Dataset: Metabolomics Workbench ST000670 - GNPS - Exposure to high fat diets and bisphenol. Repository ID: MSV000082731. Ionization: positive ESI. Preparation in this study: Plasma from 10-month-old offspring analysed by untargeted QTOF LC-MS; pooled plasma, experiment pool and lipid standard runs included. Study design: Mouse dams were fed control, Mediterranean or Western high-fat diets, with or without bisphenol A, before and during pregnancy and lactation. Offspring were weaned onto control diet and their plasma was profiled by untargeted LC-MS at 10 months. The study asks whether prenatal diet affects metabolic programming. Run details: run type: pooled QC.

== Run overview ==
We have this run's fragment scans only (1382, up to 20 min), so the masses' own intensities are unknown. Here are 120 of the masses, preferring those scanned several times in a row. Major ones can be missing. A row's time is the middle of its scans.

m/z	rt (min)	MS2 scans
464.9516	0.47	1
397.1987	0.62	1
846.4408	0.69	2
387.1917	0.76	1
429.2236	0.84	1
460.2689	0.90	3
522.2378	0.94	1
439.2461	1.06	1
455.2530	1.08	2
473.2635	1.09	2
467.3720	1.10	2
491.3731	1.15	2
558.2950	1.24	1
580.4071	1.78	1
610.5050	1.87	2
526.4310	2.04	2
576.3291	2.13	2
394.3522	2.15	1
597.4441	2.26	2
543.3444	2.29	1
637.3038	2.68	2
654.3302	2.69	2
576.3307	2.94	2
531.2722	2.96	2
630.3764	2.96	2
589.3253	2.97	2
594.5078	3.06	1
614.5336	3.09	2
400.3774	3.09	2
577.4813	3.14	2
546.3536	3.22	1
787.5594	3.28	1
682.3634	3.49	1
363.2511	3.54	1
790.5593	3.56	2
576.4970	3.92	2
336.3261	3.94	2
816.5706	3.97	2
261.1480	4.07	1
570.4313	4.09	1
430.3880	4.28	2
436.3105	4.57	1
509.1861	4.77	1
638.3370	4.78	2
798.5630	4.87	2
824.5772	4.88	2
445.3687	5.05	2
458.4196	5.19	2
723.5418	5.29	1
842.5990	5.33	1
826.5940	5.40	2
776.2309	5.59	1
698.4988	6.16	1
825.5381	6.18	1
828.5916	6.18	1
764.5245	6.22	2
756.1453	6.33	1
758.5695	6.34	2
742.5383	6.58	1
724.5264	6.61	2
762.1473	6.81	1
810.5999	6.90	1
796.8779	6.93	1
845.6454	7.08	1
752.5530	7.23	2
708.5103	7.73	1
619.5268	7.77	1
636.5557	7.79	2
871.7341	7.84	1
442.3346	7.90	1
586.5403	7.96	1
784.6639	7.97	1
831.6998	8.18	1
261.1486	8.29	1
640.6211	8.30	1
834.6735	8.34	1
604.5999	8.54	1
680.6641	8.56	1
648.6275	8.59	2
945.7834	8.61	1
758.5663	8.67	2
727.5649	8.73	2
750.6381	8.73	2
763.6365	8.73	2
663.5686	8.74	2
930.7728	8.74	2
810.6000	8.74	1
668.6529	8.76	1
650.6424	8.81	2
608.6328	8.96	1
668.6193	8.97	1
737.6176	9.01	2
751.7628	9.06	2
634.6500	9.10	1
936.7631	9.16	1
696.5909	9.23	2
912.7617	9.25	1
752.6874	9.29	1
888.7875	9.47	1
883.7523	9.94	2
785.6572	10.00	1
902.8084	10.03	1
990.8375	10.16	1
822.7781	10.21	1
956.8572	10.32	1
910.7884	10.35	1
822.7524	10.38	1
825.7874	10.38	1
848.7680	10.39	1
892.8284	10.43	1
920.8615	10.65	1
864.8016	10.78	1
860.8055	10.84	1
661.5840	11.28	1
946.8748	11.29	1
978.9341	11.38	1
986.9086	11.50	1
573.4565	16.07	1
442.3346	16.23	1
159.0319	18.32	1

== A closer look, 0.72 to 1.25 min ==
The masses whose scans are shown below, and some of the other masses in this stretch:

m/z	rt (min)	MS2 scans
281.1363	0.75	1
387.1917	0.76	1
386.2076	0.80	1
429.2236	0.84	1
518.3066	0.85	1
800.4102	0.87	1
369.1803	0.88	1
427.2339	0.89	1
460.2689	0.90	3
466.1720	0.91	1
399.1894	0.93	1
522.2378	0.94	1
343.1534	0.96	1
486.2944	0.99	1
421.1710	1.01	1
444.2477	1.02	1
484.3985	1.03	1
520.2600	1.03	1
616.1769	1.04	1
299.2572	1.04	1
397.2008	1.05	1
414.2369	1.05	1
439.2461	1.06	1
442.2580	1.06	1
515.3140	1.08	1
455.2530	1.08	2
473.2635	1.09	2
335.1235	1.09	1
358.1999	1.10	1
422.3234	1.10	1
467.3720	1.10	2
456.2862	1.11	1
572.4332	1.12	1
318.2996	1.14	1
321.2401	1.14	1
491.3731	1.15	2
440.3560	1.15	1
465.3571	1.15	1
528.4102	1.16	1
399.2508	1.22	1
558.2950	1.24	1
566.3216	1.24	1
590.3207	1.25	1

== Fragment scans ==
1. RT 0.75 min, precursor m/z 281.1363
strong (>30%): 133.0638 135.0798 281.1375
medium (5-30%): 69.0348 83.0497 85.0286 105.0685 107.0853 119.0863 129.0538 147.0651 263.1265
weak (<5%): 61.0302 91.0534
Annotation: The ion is C15H21O5+.
Peaks:
281.1375 C15H21O5+ (precursor)
263.1265 C15H19O4+ loss of H2O
147.0651 C6H11O4+
135.0798 C9H11O+
133.0638 C9H9O+
129.0538 C6H9O3+
119.0863 C9H11+
107.0853 C8H11+
91.0534 C7H7+
85.0286 C4H5O2+
83.0497 C5H7O+

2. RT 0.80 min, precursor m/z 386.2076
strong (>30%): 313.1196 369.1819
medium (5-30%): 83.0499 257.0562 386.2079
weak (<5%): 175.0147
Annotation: Tentative composition C19H33NO5P+.
Peaks:
386.2079 C19H33NO5P+ (precursor)
369.1819 C19H30O5P+ loss of NH3
313.1196 C15H22O5P+ loss of C4H11N
257.0562 C11H14O5P+
175.0147 C6H8O4P+
83.0499 C5H7O+

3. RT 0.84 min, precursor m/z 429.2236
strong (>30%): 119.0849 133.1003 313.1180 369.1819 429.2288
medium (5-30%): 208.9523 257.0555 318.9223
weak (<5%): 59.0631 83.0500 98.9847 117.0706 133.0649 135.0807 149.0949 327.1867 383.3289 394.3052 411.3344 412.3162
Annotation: Tentative composition C25H33O6+. A better scan would help confirm this.

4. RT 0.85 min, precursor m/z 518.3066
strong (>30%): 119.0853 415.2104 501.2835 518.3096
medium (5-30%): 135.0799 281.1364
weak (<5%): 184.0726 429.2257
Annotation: Ranked ion formulas (unconfirmed): C24H44N3O9+ 0.63. If C24H44N3O9+: assigned product ions: 501.2835 C24H41N2O9+, 135.0799 C9H11O+, 119.0853 C9H11+. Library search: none.

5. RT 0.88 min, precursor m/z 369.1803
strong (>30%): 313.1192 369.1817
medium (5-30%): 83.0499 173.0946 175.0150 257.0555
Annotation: Tentative composition C21H25N2O4+.
Peaks:
369.1817 C21H25N2O4+ (precursor)
313.1192 C17H17N2O4+ loss of C4H8
257.0555 C13H9N2O4+
83.0499 C5H7O+

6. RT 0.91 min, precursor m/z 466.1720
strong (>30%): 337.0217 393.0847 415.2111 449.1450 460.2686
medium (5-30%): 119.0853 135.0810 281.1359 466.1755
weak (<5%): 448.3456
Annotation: Precursor loses NH3 to 449.1450. Small ions: 135.0810 C9H11O+, 119.0853 C9H11+. No formula scored well. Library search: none.

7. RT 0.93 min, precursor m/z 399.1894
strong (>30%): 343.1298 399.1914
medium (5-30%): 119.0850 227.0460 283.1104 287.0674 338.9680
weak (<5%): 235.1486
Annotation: Small ions: 119.0850 C9H11+. Ranked ion formulas (unconfirmed): C22H27N2O5+ 0.09. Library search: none.

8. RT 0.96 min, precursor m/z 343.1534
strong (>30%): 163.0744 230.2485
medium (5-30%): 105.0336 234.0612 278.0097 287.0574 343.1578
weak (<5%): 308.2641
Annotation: Likely formula C20H22O5 ([M+H]+, ion C20H23O5+).

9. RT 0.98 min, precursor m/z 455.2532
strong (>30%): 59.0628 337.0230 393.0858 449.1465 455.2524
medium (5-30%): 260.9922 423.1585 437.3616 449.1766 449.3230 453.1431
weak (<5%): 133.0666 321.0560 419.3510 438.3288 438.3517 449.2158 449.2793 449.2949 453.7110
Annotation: Tentative composition C26H35N2O5+. Another ion of the same compound would help confirm this.

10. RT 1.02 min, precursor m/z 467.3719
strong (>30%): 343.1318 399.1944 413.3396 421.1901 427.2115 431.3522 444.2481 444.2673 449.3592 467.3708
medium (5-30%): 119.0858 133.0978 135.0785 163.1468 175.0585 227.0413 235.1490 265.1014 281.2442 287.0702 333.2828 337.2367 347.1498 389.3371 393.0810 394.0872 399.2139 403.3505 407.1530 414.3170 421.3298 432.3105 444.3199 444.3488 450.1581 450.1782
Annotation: Precursor loses 2 H2O to 431.3522, C2H6O to 421.3298, 3 H2O to 413.3396. Small ions: 119.0858 C9H11+. No formula scored well. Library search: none.

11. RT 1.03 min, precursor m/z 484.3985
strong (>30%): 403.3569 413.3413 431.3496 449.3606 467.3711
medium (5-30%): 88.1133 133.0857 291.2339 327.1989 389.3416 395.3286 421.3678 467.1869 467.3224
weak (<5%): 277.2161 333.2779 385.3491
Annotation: Tentative composition C28H54NO5+.
Peaks:
467.3711 C28H51O5+ loss of NH3
449.3606 C28H49O4+ loss of H2O + NH3
431.3496 C28H47O3+ loss of 2 H2O + NH3
421.3678 C27H49O3+ loss of CH5NO2
413.3413 C28H45O2+
403.3569 C27H47O2+
395.3286 C28H43O+
389.3416 C26H45O2+

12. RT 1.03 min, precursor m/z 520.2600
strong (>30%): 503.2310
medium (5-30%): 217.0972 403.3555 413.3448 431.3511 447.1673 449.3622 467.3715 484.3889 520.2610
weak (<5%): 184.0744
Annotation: No formula scored well. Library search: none.

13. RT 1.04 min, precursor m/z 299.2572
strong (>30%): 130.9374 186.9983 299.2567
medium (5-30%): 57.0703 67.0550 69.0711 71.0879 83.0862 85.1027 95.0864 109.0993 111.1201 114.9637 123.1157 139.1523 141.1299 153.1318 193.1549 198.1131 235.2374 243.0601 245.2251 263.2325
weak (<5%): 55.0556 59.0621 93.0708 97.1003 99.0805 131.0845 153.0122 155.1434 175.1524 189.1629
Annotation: The ion is C18H35O3+. A better scan would help confirm this.

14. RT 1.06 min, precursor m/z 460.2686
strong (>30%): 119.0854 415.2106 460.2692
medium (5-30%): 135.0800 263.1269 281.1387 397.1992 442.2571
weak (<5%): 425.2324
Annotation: Tentative composition C26H38NO6+.
Peaks:
460.2692 C26H38NO6+ (precursor)
442.2571 C26H36NO5+ loss of H2O
425.2324 C26H33O5+ loss of H2O + NH3
415.2106 C24H31O6+ loss of C2H7N
397.1992 C24H29O5+
281.1387 C15H21O5+
263.1269 C15H19O4+
135.0800 C9H11O+
119.0854 C9H11+

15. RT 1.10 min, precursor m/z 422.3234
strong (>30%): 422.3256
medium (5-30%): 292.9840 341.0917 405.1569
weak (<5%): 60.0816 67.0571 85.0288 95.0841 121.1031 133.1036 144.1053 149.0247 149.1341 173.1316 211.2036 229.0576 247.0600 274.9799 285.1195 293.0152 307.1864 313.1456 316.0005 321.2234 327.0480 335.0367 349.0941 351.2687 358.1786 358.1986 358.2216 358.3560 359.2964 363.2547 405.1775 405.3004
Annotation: Small ions: 173.1316 C13H17+, 85.0288 C4H5O2+, 60.0816 C3H10N+. Commonly read as 85.0288 (the acylcarnitine marker), though other structures fit. No formula scored well. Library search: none.

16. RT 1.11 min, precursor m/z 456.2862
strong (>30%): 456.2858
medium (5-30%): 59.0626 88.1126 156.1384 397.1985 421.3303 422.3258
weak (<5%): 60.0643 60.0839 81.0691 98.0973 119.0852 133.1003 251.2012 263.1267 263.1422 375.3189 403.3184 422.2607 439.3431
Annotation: Small ions: 156.1384 C9H18NO+, 133.1003 C10H13+, 88.1126 C5H14N+, 81.0691 C6H9+. No formula scored well. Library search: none.

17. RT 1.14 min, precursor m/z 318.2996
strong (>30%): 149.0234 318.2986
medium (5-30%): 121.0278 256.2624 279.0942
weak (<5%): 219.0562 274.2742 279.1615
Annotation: Likely formula C18H40NO3 ([M]+, ion C18H40NO3+).

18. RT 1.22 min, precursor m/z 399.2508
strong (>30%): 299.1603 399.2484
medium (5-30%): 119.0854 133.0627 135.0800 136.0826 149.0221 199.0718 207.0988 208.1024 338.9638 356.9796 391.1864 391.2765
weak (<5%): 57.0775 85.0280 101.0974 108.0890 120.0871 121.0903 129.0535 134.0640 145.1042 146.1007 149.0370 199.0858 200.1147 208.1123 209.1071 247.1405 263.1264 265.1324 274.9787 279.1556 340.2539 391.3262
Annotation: Tentatively Tri(butoxyethyl)phosphate, CCCCOCCOP(=O)(OCCOCCCC)OCCOCCCC (C18H39O7P, [M+H]+). Class: Organic phosphoric acids and derivatives.
Candidates for C18H39O7P [M+H]+, with the chance of each:
Tri(butoxyethyl)phosphate, CCCCOCCOP(=O)(OCCOCCCC)OCCOCCCC 76%
something else 24%
Peaks:
399.2484 C18H40O7P+ (precursor)
299.1603 C12H28O6P+
199.0718 C6H16O5P+
149.0370 C5H10O3P+
135.0800 C9H11O+
119.0854 C9H11+
85.0280 C4H5O2+

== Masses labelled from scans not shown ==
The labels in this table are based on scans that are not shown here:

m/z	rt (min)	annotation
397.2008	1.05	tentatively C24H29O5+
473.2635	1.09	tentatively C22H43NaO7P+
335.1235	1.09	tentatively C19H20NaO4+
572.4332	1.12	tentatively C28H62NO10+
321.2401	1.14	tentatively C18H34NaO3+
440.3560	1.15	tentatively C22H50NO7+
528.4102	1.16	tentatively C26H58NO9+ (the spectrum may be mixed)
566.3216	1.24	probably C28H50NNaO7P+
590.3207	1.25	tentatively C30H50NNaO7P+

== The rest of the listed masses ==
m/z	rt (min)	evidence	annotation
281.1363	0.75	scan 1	C15H21O5+
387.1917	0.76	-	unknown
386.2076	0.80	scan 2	tentatively C19H33NO5P+
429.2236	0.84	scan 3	tentatively C25H33O6+
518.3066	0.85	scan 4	unknown
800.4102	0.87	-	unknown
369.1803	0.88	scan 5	tentatively C21H25N2O4+
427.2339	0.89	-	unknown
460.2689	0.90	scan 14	tentatively C26H38NO6+
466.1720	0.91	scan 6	unknown
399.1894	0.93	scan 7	unknown
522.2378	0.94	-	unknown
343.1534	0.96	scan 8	probably C20H22O5 [M+H]+
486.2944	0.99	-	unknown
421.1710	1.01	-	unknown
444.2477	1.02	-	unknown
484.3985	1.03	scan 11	tentatively C28H54NO5+
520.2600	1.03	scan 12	unknown
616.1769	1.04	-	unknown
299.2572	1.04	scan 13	probably C18H35O3+
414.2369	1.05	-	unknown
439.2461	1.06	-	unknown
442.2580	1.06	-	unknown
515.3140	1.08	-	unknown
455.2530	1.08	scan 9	tentatively C26H35N2O5+
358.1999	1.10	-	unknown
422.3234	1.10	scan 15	unknown
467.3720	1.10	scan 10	unknown
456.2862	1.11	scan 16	unknown
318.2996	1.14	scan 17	probably C18H40NO3 [M]+
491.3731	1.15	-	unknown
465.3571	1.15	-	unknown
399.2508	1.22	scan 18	tentatively Tri(butoxyethyl)phosphate, C18H39O7P [M+H]+, usually a lab contaminant
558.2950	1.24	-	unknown